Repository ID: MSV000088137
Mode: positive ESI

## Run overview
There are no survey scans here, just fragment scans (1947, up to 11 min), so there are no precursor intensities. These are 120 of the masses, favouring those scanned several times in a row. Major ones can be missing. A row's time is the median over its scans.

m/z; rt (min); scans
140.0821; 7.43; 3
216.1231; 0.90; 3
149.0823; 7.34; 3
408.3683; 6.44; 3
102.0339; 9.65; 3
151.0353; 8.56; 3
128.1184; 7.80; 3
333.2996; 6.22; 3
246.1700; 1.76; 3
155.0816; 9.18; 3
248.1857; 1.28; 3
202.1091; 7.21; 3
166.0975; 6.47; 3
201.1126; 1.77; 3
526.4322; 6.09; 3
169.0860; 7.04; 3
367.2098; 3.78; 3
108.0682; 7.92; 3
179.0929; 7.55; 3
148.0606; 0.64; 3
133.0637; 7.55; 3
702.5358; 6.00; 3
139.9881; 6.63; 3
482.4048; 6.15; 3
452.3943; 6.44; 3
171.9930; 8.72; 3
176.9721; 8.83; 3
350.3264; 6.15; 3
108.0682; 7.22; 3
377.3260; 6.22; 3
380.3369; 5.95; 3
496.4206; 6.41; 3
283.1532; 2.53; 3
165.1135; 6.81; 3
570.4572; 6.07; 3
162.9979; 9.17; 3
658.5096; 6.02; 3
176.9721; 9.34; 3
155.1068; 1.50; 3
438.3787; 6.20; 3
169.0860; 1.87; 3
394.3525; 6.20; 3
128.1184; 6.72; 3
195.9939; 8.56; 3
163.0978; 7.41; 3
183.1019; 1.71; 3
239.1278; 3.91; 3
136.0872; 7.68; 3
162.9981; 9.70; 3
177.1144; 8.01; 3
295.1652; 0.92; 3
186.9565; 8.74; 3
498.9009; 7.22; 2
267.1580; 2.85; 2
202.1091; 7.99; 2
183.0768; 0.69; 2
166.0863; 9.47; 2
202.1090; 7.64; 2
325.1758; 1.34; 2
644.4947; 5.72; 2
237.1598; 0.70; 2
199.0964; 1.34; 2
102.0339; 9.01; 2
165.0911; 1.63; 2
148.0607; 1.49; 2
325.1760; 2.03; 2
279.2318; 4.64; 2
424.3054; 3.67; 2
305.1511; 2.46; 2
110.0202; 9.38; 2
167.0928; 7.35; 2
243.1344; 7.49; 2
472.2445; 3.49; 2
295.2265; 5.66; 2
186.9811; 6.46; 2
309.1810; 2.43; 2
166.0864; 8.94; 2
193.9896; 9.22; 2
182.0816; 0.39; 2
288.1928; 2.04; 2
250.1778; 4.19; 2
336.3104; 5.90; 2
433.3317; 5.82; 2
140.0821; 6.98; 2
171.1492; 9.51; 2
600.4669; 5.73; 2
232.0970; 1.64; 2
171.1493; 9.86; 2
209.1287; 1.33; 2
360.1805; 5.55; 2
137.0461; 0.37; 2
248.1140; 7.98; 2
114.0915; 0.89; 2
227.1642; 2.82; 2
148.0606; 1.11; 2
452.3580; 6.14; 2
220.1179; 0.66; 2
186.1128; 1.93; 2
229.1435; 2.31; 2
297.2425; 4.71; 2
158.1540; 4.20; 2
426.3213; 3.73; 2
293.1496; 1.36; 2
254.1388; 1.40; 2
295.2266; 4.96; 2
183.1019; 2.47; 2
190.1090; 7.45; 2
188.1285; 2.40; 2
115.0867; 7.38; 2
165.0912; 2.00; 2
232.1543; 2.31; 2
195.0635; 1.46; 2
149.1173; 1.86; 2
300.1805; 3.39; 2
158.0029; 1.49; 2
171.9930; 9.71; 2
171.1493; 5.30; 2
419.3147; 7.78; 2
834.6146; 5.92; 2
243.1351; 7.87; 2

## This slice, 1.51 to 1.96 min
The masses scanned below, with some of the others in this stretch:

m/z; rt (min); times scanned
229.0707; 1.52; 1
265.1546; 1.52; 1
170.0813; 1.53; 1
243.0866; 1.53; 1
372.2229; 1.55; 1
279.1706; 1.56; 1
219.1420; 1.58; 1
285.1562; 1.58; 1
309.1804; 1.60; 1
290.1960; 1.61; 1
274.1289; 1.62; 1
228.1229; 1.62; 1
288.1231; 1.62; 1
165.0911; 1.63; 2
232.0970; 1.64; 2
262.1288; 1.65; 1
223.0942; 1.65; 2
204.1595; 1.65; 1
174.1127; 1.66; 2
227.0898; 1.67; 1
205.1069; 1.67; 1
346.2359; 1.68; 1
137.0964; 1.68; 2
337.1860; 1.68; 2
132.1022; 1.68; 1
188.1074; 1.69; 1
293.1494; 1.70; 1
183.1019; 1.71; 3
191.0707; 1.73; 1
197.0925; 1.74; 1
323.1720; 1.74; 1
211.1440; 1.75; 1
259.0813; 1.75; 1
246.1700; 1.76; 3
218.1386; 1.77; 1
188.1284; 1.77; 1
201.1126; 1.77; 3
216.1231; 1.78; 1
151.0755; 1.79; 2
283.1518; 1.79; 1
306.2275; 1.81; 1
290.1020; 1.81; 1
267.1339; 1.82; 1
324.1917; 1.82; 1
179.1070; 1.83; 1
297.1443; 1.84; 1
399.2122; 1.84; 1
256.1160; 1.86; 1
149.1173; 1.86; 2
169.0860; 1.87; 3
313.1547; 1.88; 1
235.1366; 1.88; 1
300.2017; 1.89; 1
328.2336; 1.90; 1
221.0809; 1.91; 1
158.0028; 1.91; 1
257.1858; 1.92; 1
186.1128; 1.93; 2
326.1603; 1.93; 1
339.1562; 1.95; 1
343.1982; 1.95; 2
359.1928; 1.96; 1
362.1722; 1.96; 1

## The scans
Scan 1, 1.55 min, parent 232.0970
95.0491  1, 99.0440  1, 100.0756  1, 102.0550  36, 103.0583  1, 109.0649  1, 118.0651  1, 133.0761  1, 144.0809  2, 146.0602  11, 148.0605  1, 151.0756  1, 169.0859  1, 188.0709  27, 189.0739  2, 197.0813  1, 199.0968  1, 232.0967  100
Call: Composition C13H14NO3+; not identified further.
Fragment ions: 102.0550 C4H8NO2+; 144.0809 C10H10N+ loss of C3H4O3; 146.0602 C9H8NO+ loss of C4H6O2; 188.0709 C11H10NO2+ loss of C2H4O; 232.0967 C13H14NO3+ precursor

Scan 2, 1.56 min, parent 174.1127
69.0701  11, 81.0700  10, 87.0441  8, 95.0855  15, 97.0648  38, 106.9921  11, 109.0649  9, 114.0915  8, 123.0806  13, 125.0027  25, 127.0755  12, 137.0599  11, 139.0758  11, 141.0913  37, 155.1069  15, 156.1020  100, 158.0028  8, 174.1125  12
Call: Composition C8H16NO3+; not identified further.
Fragment ions: 69.0701 C5H9+; 81.0700 C6H9+ loss of C2H7NO3; 87.0441 C4H7O2+ loss of C4H9NO; 95.0855 C7H11+ loss of CH5NO3; 97.0648 C6H9O+ loss of C2H7NO2; 109.0649 C7H9O+; 114.0915 C6H12NO+ loss of C2H4O2; 127.0755 C7H11O2+ loss of CH5NO; 139.0758 C8H11O2+ loss of H2O + NH3; 156.1020 C8H14NO2+ loss of H2O; 174.1125 C8H16NO3+ precursor

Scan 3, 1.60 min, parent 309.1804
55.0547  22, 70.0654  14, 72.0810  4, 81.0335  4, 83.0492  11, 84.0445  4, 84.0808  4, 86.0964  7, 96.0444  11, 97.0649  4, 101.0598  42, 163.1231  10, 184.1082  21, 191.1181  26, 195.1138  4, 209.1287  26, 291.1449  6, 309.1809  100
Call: Composition C16H25N2O4+; not identified further.
Fragment ions: 55.0547 C4H7+; 70.0654 C4H8N+; 72.0810 C4H10N+; 81.0335 C5H5O+; 83.0492 C5H7O+; 84.0445 C4H6NO+; 84.0808 C5H10N+; 86.0964 C5H12N+; 96.0444 C5H6NO+; 97.0649 C6H9O+; 101.0598 C5H9O2+; 163.1231 C10H15N2+; 191.1181 C11H15N2O+; 195.1138 C10H15N2O2+; 209.1287 C11H17N2O2+; 309.1809 C16H25N2O4+ precursor

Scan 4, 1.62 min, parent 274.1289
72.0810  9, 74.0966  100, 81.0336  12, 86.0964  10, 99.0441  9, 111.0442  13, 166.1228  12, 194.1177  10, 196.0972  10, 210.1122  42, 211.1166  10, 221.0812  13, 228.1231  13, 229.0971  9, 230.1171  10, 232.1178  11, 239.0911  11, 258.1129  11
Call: Composition C12H20NO6+; not identified further.
Fragment ions: 72.0810 C4H10N+; 74.0966 C4H12N+; 81.0336 C5H5O+; 86.0964 C5H12N+; 99.0441 C5H7O2+; 111.0442 C6H7O2+; 166.1228 C10H16NO+; 194.1177 C11H16NO2+ loss of CH4O4; 196.0972 C10H14NO3+ loss of C2H6O3; 210.1122 C11H16NO3+ loss of CH2O2 + H2O; 221.0812 C12H13O4+ loss of 2 H2O + NH3; 228.1231 C11H18NO4+ loss of CH2O2; 232.1178 C10H18NO5+ loss of C2H2O; 239.0911 C12H15O5+ loss of H2O + NH3

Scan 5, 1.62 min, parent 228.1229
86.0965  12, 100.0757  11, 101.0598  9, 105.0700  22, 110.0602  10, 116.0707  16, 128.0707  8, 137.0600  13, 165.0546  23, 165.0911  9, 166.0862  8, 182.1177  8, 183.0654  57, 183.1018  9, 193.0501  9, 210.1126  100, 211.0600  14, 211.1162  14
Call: Likely formula C11H17NO4 ([M+H]+, ion C11H18NO4+).
Fragment ions: 86.0965 C5H12N+; 100.0757 C5H10NO+; 101.0598 C5H9O2+; 105.0700 C8H9+; 110.0602 C6H8NO+; 116.0707 C5H10NO2+; 128.0707 C6H10NO2+; 137.0600 C8H9O2+ loss of C3H9NO2; 165.0546 C9H9O3+; 165.0911 C10H13O2+ loss of CH5NO2; 166.0862 C9H12NO2+ loss of C2H6O2; 182.1177 C10H16NO2+ loss of CH2O2; 183.0654 C9H11O4+ loss of C2H7N; 183.1018 C10H15O3+ loss of CH3NO; 210.1126 C11H16NO3+ loss of H2O

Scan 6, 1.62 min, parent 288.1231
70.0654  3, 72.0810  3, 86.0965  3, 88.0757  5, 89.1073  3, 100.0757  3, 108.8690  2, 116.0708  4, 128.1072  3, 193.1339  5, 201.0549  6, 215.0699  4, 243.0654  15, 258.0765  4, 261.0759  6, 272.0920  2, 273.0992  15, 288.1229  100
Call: Composition C16H18NO4+; not identified further.
Fragment ions: 70.0654 C4H8N+; 72.0810 C4H10N+; 86.0965 C5H12N+; 88.0757 C4H10NO+; 100.0757 C5H10NO+; 116.0708 C5H10NO2+; 201.0549 C12H9O3+ loss of C4H9NO; 215.0699 C13H11O3+ loss of C3H7NO; 243.0654 C14H11O4+ loss of C2H7N; 258.0765 C14H12NO4+ loss of C2H6; 272.0920 C15H14NO4+ loss of CH4; 273.0992 C15H15NO4+•; 288.1229 C16H18NO4+ precursor

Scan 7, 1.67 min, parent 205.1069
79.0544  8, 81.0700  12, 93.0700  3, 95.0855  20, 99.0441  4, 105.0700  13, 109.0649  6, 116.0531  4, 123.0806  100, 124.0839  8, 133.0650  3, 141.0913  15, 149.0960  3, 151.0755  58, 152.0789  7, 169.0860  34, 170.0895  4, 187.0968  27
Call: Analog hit: Hydroxysebacic acid | O=C(O)CCCCCCC(O)CC(=O)O | [M+H]+ | delta -14.0157 | -CH2. So [M+H]+ of C9H16O5. Treat the relationship as a lead only.
Fragment ions: 79.0544 C6H7+; 81.0700 C6H9+; 93.0700 C7H9+; 95.0855 C7H11+; 99.0441 C5H7O2+; 105.0700 C8H9+; 109.0649 C7H9O+; 123.0806 C8H11O+; 133.0650 C9H9O+; 141.0913 C8H13O2+ loss of CH2O2 + H2O; 151.0755 C9H11O2+ loss of 3 H2O; 169.0860 C9H13O3+ loss of 2 H2O; 187.0968 C9H15O4+ loss of H2O

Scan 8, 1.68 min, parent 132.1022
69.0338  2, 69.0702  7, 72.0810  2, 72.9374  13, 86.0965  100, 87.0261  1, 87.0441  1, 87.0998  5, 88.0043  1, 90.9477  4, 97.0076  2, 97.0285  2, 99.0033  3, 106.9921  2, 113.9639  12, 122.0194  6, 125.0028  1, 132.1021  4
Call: Likely formula C6H13NO2 ([M+H]+, ion C6H14NO2+). Likely class: Carboxylic acids and derivatives.
Fragment ions: 69.0702 C5H9+ loss of CH5NO2; 86.0965 C5H12N+ loss of CH2O2; 132.1021 C6H14NO2+ precursor
Structure candidates for C6H13NO2 [M+H]+, most likely first: Leucine, CC(C)CC(N)C(=O)O (0.23); Isoleucine, CCC(C)C(N)C(=O)O (0.12); Norleucine, CCCCC(N)C(=O)O (0.05); other (0.60)

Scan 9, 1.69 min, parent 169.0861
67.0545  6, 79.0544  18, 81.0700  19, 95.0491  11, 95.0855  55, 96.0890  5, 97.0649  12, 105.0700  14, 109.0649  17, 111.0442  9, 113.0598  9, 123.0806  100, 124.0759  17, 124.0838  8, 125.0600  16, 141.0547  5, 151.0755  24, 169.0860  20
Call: Composition C9H13O3+; not identified further.
Fragment ions: 67.0545 C5H7+; 79.0544 C6H7+ loss of C3H6O3; 81.0700 C6H9+ loss of C3H4O3; 95.0491 C6H7O+ loss of C3H6O2; 95.0855 C7H11+ loss of C2H2O3; 97.0649 C6H9O+ loss of C3H4O2; 105.0700 C8H9+ loss of CH2O2 + H2O; 109.0649 C7H9O+ loss of C2H4O2; 111.0442 C6H7O2+ loss of C3H6O; 113.0598 C6H9O2+ loss of C3H4O; 123.0806 C8H11O+ loss of CH2O2; 125.0600 C7H9O2+ loss of C2H4O; 141.0547 C7H9O3+ loss of C2H4; 151.0755 C9H11O2+ loss of H2O; 169.0860 C9H13O3+ precursor

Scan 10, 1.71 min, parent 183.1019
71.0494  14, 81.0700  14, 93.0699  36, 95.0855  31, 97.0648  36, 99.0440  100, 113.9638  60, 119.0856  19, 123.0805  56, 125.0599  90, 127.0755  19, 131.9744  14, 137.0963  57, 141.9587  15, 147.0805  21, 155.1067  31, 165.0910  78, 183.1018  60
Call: Composition C10H15O3+; not identified further.
Fragment ions: 71.0494 C4H7O+; 81.0700 C6H9+; 93.0699 C7H9+ loss of C3H6O3; 95.0855 C7H11+ loss of C3H4O3; 97.0648 C6H9O+ loss of C4H6O2; 99.0440 C5H7O2+ loss of C5H8O; 119.0856 C9H11+ loss of CH2O2 + H2O; 123.0805 C8H11O+ loss of C2H4O2; 125.0599 C7H9O2+ loss of C3H6O; 127.0755 C7H11O2+ loss of C3H4O; 137.0963 C9H13O+ loss of CH2O2; 147.0805 C10H11O+ loss of 2 H2O; 155.1067 C9H15O2+ loss of CO; 165.0910 C10H13O2+ loss of H2O; 183.1018 C10H15O3+ precursor

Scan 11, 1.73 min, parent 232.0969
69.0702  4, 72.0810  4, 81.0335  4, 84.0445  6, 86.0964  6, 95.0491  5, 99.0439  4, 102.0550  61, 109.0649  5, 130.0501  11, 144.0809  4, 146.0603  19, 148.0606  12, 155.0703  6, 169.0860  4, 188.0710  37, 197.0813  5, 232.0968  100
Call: Composition C13H14NO3+; not identified further.
Fragment ions: 69.0702 C5H9+; 81.0335 C5H5O+; 84.0445 C4H6NO+; 95.0491 C6H7O+; 99.0439 C5H7O2+; 102.0550 C4H8NO2+; 109.0649 C7H9O+; 130.0501 C5H8NO3+; 144.0809 C10H10N+ loss of C3H4O3; 146.0603 C9H8NO+ loss of C4H6O2; 155.0703 C8H11O3+ loss of C5H3N; 188.0710 C11H10NO2+ loss of C2H4O; 232.0968 C13H14NO3+ precursor

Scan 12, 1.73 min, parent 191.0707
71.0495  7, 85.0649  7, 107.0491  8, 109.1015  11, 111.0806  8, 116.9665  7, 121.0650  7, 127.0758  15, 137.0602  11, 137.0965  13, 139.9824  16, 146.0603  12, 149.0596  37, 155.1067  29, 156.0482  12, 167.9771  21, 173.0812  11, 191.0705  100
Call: Tentative composition C11H11O3+.

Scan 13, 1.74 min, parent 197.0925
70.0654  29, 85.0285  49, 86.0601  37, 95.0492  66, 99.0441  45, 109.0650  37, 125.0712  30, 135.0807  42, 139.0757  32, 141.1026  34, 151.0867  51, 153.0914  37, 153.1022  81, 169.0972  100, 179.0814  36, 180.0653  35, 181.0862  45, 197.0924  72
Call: C9H13N2O3+ fits the precursor's mass; [M+H]+ of C9H12N2O3. Structure not assigned.
Fragment ions: 70.0654 C4H8N+; 85.0285 C4H5O2+; 86.0601 C4H8NO+; 95.0492 C6H7O+; 99.0441 C5H7O2+ loss of C4H6N2O; 109.0650 C7H9O+ loss of C2H4N2O2; 125.0712 C6H9N2O+ loss of C3H4O2; 139.0757 C8H11O2+ loss of CH2N2O; 141.1026 C7H13N2O+ loss of C2O2; 151.0867 C8H11N2O+ loss of CH2O2; 153.1022 C8H13N2O+ loss of CO2; 169.0972 C8H13N2O2+ loss of CO; 179.0814 C9H11N2O2+ loss of H2O; 180.0653 C9H10NO3+ loss of NH3; 197.0924 C9H13N2O3+ precursor

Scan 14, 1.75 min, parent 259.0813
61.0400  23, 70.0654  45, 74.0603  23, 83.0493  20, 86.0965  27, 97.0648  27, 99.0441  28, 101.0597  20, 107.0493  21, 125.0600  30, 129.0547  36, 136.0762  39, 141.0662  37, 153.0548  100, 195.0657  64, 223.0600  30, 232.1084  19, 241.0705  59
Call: Precursor loses H2O to 241.0705, 2 H2O to 223.0600, CH2O2 + H2O to 195.0657, C6H8O6 to 83.0493. By mass alone: 153.0548 C8H9O3+, 141.0662 C6H9N2O2+, 136.0762 C8H10NO+, 129.0547 C6H9O3+, 125.0600 C7H9O2+, 107.0493 C7H7O+, 101.0597 C5H9O2+, 99.0441 C5H7O2+, 97.0648 C6H9O+, 83.0493 C5H7O+, 74.0603 C3H8NO+, 70.0654 C4H8N+. Commonly read as 136.0762 (tyrosine immonium), 70.0654 (proline immonium), though other structures fit.

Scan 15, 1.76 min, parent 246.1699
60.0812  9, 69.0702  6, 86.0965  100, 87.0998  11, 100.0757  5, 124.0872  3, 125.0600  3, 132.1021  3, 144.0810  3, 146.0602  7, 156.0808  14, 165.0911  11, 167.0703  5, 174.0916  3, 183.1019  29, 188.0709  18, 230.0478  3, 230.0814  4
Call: Composition C12H24NO4+; not identified further. Likely class: Carboxylic acids and derivatives.
Fragment ions: 60.0812 C3H10N+; 69.0702 C5H9+; 86.0965 C5H12N+; 100.0757 C5H10NO+; 165.0911 C10H13O2+; 183.1019 C10H15O3+

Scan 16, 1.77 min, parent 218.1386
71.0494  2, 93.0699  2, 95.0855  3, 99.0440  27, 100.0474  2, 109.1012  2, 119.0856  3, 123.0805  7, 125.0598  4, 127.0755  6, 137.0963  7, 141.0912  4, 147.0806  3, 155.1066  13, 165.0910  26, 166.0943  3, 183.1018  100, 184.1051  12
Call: Likely formula C10H16O4 ([M+NH4]+, ion C10H20NO4+).
Fragment ions: 99.0440 C5H7O2+; 123.0805 C8H11O+; 125.0598 C7H9O2+; 127.0755 C7H11O2+ loss of C3H9NO2; 137.0963 C9H13O+; 141.0912 C8H13O2+ loss of C2H7NO2; 155.1066 C9H15O2+ loss of CH5NO2; 165.0910 C10H13O2+ loss of 2 H2O + NH3; 183.1018 C10H15O3+ loss of H2O + NH3
Structure candidates for C10H16O4 [M+NH4]+, most likely first: 6,9-dioxo-decanoic acid, CC(=O)CCC(=O)CCCCC(=O)O (0.18); other (0.82)

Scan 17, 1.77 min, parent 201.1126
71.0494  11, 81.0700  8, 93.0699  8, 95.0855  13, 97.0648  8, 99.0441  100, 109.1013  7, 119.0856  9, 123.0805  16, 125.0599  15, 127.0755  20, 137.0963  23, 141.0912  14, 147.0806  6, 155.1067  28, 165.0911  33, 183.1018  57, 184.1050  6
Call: Appears at about the same time as scan 16, and together they fit one molecule, C10H16O4, as [M+NH4]+ there and [M+H]+ here. The ion is then C10H17O4+.
Fragment ions: 71.0494 C4H7O+; 81.0700 C6H9+; 93.0699 C7H9+; 95.0855 C7H11+; 97.0648 C6H9O+; 99.0441 C5H7O2+; 109.1013 C8H13+ loss of C2H4O4; 119.0856 C9H11+; 123.0805 C8H11O+ loss of C2H6O3; 125.0599 C7H9O2+ loss of C3H8O2; 127.0755 C7H11O2+ loss of C3H6O2; 137.0963 C9H13O+ loss of CH2O2 + H2O; 141.0912 C8H13O2+ loss of C2H4O2; 147.0806 C10H11O+ loss of 3 H2O; 155.1067 C9H15O2+ loss of CH2O2; 165.0911 C10H13O2+ loss of 2 H2O; 183.1018 C10H15O3+ loss of H2O
Structure candidates for C10H16O4 [M+H]+, most likely first: 6,9-dioxo-decanoic acid, CC(=O)CCC(=O)CCCCC(=O)O (0.31); other (0.69)

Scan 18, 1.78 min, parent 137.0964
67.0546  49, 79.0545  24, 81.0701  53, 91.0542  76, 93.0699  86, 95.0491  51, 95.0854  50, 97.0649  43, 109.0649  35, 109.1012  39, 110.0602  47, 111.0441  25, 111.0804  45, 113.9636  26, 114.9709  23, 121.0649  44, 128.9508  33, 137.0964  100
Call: Composition C9H13O+; not identified further. Possibly formed in the source.
Fragment ions: 67.0546 C5H7+ loss of C4H6O; 79.0545 C6H7+ loss of C3H6O; 81.0701 C6H9+ loss of C3H4O; 91.0542 C7H7+ loss of C2H6O; 93.0699 C7H9+ loss of C2H4O; 95.0491 C6H7O+ loss of C3H6; 95.0854 C7H11+ loss of C2H2O; 97.0649 C6H9O+ loss of C3H4; 109.0649 C7H9O+ loss of C2H4; 109.1012 C8H13+ loss of CO; 111.0804 C7H11O+ loss of C2H2; 121.0649 C8H9O+ loss of CH4; 137.0964 C9H13O+ precursor

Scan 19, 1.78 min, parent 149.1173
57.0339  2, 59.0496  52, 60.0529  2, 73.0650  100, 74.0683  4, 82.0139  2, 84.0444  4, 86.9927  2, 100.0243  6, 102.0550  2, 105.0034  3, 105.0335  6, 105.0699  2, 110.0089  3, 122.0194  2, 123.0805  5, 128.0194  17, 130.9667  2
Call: Likely formula C7H16O3 ([M+H]+, ion C7H17O3+).
Fragment ions: 59.0496 C3H7O+ loss of C4H10O2; 73.0650 C4H9O+ loss of C3H8O2

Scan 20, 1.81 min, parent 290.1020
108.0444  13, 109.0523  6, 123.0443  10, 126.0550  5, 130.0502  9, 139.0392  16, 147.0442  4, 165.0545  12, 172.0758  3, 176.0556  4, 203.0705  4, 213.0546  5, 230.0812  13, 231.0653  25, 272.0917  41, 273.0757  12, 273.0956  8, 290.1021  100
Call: Composition C15H16NO5+; not identified further.
Fragment ions: 108.0444 C6H6NO+; 109.0523 C6H7NO+•; 123.0443 C7H7O2+; 126.0550 C6H8NO2+; 130.0502 C5H8NO3+; 139.0392 C7H7O3+; 147.0442 C9H7O2+; 165.0545 C9H9O3+; 172.0758 C11H10NO+; 176.0556 C6H10NO5+; 203.0705 C12H11O3+ loss of C3H5NO2; 213.0546 C13H9O3+ loss of C2H7NO2; 230.0812 C13H12NO3+ loss of C2H4O2; 231.0653 C13H11O4+ loss of C2H5NO; 272.0917 C15H14NO4+ loss of H2O; 273.0757 C15H13O5+ loss of NH3; 290.1021 C15H16NO5+ precursor

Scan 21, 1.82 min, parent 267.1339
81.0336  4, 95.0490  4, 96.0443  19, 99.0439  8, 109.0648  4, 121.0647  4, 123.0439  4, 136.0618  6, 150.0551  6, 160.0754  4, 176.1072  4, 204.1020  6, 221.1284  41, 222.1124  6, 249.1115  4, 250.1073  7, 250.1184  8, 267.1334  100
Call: Composition C13H19N2O4+; not identified further.
Fragment ions: 81.0336 C5H5O+; 95.0490 C6H7O+; 96.0443 C5H6NO+; 99.0439 C5H7O2+; 109.0648 C7H9O+; 121.0647 C8H9O+; 123.0439 C7H7O2+; 150.0551 C8H8NO2+; 160.0754 C10H10NO+; 176.1072 C11H14NO+ loss of C2H5NO3; 204.1020 C12H14NO2+ loss of CH5NO2; 221.1284 C12H17N2O2+ loss of CH2O2; 222.1124 C12H16NO3+ loss of CH3NO; 250.1073 C13H16NO4+ loss of NH3; 267.1334 C13H19N2O4+ precursor

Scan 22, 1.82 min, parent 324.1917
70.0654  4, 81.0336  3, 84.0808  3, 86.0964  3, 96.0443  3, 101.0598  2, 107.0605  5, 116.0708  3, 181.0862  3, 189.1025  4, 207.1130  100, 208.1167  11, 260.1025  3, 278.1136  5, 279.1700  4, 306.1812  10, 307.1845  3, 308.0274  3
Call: Tentative composition C16H26N3O4+.
Fragment ions: 107.0605 C6H7N2+; 189.1025 C11H13N2O+; 207.1130 C11H15N2O2+; 306.1812 C16H24N3O3+ loss of H2O

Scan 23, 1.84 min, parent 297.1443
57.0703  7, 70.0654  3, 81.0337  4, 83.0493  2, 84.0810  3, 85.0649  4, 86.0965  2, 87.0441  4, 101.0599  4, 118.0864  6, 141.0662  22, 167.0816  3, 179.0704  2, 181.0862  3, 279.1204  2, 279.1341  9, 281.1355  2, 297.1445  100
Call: Composition C14H21N2O5+; not identified further.
Fragment ions: 57.0703 C4H9+; 70.0654 C4H8N+; 81.0337 C5H5O+; 83.0493 C5H7O+; 84.0810 C5H10N+; 85.0649 C5H9O+; 86.0965 C5H12N+; 87.0441 C4H7O2+; 101.0599 C5H9O2+; 118.0864 C5H12NO2+; 141.0662 C6H9N2O2+; 167.0816 C8H11N2O2+; 179.0704 C10H11O3+; 181.0862 C10H13O3+; 279.1341 C14H19N2O4+ loss of H2O; 297.1445 C14H21N2O5+ precursor

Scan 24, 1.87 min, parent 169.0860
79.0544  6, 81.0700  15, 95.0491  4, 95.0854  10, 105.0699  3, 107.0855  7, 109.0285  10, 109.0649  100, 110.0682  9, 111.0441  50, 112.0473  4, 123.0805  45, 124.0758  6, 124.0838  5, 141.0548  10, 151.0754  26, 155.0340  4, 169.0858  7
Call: Composition C9H13O3+; not identified further.
Fragment ions: 79.0544 C6H7+ loss of C3H6O3; 81.0700 C6H9+ loss of C3H4O3; 95.0854 C7H11+ loss of C2H2O3; 107.0855 C8H11+ loss of CH2O3; 109.0285 C6H5O2+ loss of C3H8O; 109.0649 C7H9O+ loss of C2H4O2; 111.0441 C6H7O2+ loss of C3H6O; 123.0805 C8H11O+ loss of CH2O2; 141.0548 C7H9O3+ loss of C2H4; 151.0754 C9H11O2+ loss of H2O; 169.0858 C9H13O3+ precursor

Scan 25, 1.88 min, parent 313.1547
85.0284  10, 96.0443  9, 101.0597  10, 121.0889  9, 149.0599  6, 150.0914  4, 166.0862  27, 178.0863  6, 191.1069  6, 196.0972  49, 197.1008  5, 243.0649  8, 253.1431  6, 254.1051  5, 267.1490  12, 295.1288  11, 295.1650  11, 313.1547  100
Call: Likely formula C18H20N2O3 ([M+H]+, ion C18H21N2O3+).
Fragment ions: 85.0284 C4H5O2+; 96.0443 C5H6NO+; 101.0597 C5H9O2+; 121.0889 C8H11N+•; 149.0599 C9H9O2+; 150.0914 C9H12NO+; 166.0862 C9H12NO2+; 178.0863 C10H12NO2+; 191.1069 C12H15O2+; 196.0972 C10H14NO3+; 267.1490 C17H19N2O+ loss of CH2O2; 313.1547 C18H21N2O3+ precursor
Structure candidates for C18H20N2O3 [M+H]+, most likely first: Phe-Phe, NC(Cc1ccccc1)C(=O)NC(Cc1ccccc1)C(=O)O (0.17); 2-[[3-(dimethylamino)benzoyl]amino]-3-phenylpropanoic acid, CN(C)c1cccc(C(=O)NC(Cc2ccccc2)C(=O)O)c1 (0.09); other (0.74)

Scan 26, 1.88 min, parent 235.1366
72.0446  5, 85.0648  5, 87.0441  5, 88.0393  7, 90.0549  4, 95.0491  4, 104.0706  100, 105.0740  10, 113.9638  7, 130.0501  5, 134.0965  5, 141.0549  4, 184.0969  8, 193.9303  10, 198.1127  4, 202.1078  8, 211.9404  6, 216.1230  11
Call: Likely formula C10H19NO5 ([M+H]+, ion C10H20NO5+). What was isolated is the M+1 isotope of that ion.

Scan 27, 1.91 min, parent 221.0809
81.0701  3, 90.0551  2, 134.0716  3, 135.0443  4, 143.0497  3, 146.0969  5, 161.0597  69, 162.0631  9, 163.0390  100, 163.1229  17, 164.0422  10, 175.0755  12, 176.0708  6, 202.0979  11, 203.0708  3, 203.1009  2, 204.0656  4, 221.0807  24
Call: Tentatively hispolon, CC(=O)C=C(O)C=Cc1ccc(O)c(O)c1 (C12H12O4, [M+H]+).
Fragment ions: 161.0597 C10H9O2+ loss of C2H4O2; 163.0390 C9H7O3+ loss of C3H6O; 175.0755 C11H11O2+ loss of CH2O2; 221.0807 C12H13O4+ precursor
Structure candidates for C12H12O4 [M+H]+, most likely first: hispolon, CC(=O)C=C(O)C=Cc1ccc(O)c(O)c1 (0.63); other (0.37)

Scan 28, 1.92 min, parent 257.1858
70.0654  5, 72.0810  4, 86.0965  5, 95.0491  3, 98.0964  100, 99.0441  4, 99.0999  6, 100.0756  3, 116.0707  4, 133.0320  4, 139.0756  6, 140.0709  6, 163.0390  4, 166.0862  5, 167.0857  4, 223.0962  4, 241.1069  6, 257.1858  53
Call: Likely formula C13H24N2O3 ([M+H]+, ion C13H25N2O3+).
Fragment ions: 70.0654 C4H8N+; 72.0810 C4H10N+; 86.0965 C5H12N+; 98.0964 C6H12N+; 99.0441 C5H7O2+; 116.0707 C5H10NO2+; 139.0756 C8H11O2+; 140.0709 C7H10NO2+; 257.1858 C13H25N2O3+ precursor

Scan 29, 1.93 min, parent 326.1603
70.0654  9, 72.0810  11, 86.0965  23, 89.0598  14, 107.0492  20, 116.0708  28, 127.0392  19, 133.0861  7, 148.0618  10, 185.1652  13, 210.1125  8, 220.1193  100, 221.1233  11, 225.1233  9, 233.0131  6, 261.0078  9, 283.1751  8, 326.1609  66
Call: By mass alone: 148.0618 C6H6N5+, 133.0861 C6H13O3+, 127.0392 C6H7O3+, 116.0708 C5H10NO2+, 107.0492 C7H7O+, 89.0598 C4H9O2+, 86.0965 C5H12N+, 72.0810 C4H10N+, 70.0654 C4H8N+. Commonly read as 86.0965 (leucine or isoleucine immonium), though other structures fit.

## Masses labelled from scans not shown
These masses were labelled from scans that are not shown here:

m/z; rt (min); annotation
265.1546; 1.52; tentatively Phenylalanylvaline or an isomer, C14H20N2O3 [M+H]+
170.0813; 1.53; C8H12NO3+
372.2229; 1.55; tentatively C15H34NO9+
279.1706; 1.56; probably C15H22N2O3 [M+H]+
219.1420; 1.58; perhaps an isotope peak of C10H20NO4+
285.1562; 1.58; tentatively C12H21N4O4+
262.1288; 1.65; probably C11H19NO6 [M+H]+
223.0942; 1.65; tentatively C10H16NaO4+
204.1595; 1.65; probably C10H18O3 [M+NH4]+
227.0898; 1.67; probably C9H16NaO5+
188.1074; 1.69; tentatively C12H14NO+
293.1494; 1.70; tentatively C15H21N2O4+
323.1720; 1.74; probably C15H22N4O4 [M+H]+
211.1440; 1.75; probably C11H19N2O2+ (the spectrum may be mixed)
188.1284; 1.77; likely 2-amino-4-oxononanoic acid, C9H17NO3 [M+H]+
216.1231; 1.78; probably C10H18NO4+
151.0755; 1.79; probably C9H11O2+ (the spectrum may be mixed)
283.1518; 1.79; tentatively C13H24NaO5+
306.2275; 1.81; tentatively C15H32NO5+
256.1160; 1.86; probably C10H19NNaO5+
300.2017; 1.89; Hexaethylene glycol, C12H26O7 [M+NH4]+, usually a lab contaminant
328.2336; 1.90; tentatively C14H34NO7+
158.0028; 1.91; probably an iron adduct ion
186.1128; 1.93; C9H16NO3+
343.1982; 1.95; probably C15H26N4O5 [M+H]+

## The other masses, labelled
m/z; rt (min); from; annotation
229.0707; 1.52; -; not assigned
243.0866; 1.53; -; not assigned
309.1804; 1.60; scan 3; C16H25N2O4+
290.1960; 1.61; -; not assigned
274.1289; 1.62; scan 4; C12H20NO6+
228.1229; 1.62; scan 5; probably C11H17NO4 [M+H]+
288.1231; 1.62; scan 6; C16H18NO4+
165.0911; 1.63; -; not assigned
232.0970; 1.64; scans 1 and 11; C13H14NO3+
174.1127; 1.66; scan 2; C8H16NO3+
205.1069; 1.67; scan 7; probably C9H16O5 [M+H]+
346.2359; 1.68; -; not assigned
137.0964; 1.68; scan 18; C9H13O+
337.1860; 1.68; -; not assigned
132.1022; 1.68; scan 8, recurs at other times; probably C6H13NO2 [M+H]+ (perhaps background, or a peak's tail)
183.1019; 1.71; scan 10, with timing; probably [M+H-H2O]+ of the molecule that gives 201.1126 (C10H16O4)
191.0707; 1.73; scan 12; tentatively C11H11O3+
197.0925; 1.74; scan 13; probably C9H12N2O3 [M+H]+
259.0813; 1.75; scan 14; not assigned
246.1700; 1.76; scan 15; C12H24NO4+
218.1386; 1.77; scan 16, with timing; probably [M+NH4]+ of the molecule that gives 201.1126 (C10H16O4)
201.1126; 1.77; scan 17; probably C10H16O4 [M+H]+
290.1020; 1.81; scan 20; C15H16NO5+
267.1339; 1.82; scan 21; C13H19N2O4+
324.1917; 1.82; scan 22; tentatively C16H26N3O4+
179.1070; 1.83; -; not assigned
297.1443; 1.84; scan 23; C14H21N2O5+
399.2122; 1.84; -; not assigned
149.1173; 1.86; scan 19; probably C7H16O3 [M+H]+
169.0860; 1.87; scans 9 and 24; C9H13O3+
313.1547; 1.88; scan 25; probably C18H20N2O3 [M+H]+
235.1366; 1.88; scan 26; perhaps an isotope peak of C10H20NO5+
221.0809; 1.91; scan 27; tentatively hispolon, C12H12O4 [M+H]+
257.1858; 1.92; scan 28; probably C13H24N2O3 [M+H]+
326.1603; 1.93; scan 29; not assigned
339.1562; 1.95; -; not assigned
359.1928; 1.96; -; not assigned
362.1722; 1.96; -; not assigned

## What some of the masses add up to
- At 1.77 min, 3 masses probably come from one molecule, C10H16O4: 201.1126 [M+H]+, 218.1386 [M+NH4]+ and 183.1019 [M+H-H2O]+.